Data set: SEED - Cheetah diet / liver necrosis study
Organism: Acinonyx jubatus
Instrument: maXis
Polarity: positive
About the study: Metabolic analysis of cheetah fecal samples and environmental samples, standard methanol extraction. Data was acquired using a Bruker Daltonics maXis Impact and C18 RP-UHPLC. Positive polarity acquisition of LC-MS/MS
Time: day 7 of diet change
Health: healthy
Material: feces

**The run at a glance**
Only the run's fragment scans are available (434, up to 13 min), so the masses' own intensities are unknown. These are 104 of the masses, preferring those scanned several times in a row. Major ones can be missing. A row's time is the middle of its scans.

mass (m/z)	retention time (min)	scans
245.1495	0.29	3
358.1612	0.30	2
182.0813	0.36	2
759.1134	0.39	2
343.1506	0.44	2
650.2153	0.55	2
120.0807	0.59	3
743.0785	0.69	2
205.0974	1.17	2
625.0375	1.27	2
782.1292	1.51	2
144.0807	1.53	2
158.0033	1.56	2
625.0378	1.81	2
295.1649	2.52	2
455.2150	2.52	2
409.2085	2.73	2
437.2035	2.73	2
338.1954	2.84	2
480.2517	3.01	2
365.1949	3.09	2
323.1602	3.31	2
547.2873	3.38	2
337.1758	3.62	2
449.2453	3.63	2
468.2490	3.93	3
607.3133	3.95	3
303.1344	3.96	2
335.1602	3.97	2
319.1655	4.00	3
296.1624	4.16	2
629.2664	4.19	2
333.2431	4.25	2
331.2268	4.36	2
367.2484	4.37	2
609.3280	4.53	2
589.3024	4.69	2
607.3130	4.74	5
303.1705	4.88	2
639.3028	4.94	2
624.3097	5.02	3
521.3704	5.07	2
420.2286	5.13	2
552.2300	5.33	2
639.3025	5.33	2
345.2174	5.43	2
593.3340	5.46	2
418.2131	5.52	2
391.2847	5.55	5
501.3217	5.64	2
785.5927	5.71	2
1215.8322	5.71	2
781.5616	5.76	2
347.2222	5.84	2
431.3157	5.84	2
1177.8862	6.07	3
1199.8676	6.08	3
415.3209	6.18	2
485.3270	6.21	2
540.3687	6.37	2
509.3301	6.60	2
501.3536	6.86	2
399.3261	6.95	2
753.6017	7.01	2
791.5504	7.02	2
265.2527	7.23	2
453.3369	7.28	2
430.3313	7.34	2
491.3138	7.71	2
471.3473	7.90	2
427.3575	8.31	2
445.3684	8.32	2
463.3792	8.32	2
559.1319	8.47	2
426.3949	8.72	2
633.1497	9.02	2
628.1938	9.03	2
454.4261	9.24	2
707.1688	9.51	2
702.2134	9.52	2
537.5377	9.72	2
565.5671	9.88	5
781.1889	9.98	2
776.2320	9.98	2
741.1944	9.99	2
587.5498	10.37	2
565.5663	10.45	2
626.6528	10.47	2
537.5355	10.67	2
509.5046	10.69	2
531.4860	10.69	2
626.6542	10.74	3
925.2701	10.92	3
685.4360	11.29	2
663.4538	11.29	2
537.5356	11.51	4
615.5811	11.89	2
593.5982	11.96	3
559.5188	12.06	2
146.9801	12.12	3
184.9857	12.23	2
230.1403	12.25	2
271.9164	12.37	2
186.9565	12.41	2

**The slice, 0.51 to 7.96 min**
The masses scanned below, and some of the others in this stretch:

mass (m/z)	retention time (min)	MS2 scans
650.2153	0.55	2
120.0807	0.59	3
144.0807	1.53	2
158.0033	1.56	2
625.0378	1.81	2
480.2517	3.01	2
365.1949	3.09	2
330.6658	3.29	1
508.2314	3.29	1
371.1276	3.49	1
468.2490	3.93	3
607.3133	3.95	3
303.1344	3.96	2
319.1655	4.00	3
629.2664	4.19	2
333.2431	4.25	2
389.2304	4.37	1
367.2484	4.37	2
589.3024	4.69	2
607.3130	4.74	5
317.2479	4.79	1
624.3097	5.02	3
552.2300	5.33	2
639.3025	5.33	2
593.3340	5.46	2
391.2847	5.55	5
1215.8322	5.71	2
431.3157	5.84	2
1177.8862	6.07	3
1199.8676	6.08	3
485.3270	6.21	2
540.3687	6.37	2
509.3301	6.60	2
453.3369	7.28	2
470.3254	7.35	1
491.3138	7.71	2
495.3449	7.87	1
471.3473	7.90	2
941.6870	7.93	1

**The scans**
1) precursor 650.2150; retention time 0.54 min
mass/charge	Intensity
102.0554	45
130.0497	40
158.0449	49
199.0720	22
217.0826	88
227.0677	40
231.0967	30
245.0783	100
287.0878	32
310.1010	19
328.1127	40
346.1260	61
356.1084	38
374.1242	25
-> Ion C24H36N5O16+, likely [M+H]+ of C24H35N5O16; structure open. Estimated probability 0.96.
Candidates for C24H35N5O16 [M+H]+, with the chance of each:
CC(=O)NC(CC(=O)O)C(=O)NC(CCC(=O)O)C(=O)NC(CC(=O)O)C(=O)NC(CCC(=O)O)C(=O)NC(C(=O)O)C(C)O (in silico), p=19%
none of these, p=81%

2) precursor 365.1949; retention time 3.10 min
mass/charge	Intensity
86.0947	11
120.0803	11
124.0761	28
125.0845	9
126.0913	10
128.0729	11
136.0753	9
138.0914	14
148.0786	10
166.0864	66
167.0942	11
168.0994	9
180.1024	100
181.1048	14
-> Low-mass fragments fit 166.0864 C9H12NO2+, 138.0914 C8H12NO+, 126.0913 C7H12NO+, 124.0761 C7H10NO+, 120.0803 C8H10N+.

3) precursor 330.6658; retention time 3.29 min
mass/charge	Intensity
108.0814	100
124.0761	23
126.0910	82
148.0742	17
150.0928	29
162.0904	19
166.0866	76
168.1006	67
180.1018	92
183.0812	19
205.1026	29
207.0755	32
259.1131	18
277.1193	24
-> Low-mass fragments fit 126.0910 C7H12NO+, 124.0761 C7H10NO+.

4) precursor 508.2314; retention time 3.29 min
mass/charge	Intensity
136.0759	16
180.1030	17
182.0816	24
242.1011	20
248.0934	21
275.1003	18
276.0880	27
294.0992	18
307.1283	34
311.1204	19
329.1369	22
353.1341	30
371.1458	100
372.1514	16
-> Low-mass fragments fit 136.0759 C8H10NO+. Often a marker: 136.0759 (tyrosine immonium); isomers are possible.

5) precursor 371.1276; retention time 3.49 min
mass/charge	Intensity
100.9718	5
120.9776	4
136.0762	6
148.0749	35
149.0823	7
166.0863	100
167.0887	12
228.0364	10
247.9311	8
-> Low-mass fragments fit 166.0863 C9H12NO2+, 149.0823 C7H9N4+.

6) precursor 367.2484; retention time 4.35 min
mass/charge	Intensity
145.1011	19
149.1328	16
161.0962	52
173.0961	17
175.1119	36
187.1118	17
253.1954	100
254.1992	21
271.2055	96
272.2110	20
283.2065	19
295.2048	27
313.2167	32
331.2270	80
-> Tentatively Cortolone, CC12CCC(O)CC1CCC1C2C(=O)CC2(C)C1CCC2(O)C(O)CO (C21H34O5, [M+H]+). Estimated probability 0.56.
Candidates for C21H34O5 [M+H]+, with the chance of each:
Cortolone, CC12CCC(O)CC1CCC1C2C(=O)CC2(C)C1CCC2(O)C(O)CO, p=56%
none of these, p=44%

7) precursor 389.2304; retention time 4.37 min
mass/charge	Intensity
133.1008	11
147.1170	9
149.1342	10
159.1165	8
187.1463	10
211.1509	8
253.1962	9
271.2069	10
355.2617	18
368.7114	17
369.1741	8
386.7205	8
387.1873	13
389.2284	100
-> Elutes with scan 6, and together they fit one molecule, C21H34O5, as [M+H]+ there and [M+Na]+ here. That would make the ion C21H34NaO5+.

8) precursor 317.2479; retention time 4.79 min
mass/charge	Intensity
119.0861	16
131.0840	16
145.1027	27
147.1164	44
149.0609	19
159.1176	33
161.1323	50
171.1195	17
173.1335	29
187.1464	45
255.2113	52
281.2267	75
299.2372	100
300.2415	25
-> Ion C21H33O2+, likely [M+H]+ of C21H32O2; structure open. Estimated probability 0.87. Likely class: Steroids and steroid derivatives.
Candidates for C21H32O2 [M+H]+, with the chance of each:
5beta-pregnan-3,20-dione, CC(=O)C1CCC2C3CCC4CC(=O)CCC4(C)C3CCC12C, p=21%
CC1OCC23CCC4C(CC=C5CC(O)CCC54C)C2CCC13, p=4%
CC(=O)C1CCC2C3CC=C4CC(O)CC(C)C4C3CCC12C, p=3%
CC(=O)C1CCC2(C)C(CCC3C4CCC(=O)C4(C)CCC32)C1, p=3%
none of these, p=69%

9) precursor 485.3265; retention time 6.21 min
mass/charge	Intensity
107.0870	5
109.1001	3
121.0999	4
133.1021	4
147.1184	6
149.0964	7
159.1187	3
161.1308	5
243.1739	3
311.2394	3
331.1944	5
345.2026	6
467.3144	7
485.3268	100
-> Composition C30H45O5+; not identified further.

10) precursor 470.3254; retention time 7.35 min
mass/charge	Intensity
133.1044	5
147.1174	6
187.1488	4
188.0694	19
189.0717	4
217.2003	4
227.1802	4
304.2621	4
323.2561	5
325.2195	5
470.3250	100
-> Composition C27H45NNaO4+; not identified further. Another ion of the same compound would help confirm this.

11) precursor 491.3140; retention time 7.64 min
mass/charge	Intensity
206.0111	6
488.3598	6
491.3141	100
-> Composition C30H44NaO4+; not identified further. Another ion of the same compound would help confirm this.

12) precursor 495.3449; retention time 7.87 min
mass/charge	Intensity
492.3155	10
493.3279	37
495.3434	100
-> Tentative composition C30H48NaO4+. Another ion of the same compound would help confirm this.

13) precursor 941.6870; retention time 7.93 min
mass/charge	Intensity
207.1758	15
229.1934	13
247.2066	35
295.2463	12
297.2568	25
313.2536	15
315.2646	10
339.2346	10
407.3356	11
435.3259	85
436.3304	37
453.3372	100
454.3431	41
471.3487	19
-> Tentative composition C60H93O8+. Estimated probability 0.89.

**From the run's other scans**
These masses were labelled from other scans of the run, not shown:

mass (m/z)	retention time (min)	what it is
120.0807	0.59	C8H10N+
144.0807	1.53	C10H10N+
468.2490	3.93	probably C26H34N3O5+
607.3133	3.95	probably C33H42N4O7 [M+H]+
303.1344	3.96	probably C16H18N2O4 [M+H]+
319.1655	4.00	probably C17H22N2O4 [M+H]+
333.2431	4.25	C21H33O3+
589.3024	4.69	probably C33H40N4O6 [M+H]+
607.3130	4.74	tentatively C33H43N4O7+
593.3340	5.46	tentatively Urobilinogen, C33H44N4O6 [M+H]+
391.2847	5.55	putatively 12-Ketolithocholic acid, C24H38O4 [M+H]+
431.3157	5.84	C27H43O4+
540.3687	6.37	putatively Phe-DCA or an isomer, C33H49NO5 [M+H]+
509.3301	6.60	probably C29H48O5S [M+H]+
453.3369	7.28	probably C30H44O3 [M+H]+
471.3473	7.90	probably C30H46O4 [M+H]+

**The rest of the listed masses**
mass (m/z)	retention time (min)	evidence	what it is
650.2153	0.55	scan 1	probably C24H35N5O16 [M+H]+
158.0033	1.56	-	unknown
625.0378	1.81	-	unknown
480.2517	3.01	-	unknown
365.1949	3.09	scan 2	unknown
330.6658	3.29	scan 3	unknown
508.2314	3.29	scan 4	unknown
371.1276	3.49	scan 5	unknown
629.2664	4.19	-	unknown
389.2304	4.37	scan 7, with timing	probably [M+Na]+ of the molecule that gives 367.2484 (tentatively Cortolone)
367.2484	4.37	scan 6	tentatively Cortolone, C21H34O5 [M+H]+
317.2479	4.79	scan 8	probably C21H32O2 [M+H]+
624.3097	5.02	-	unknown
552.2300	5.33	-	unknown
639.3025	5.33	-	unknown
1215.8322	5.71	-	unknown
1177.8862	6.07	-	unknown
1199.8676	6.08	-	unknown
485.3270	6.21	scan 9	probably C30H45O5+
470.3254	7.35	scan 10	probably C27H45NNaO4+
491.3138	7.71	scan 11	probably C30H44NaO4+
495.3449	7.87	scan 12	tentatively C30H48NaO4+
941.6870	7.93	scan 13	tentatively C60H93O8+

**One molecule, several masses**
- At 4.37 min, 2 masses probably come from one molecule, tentatively Cortolone (C21H34O5): 367.2484 [M+H]+ and 389.2304 [M+Na]+.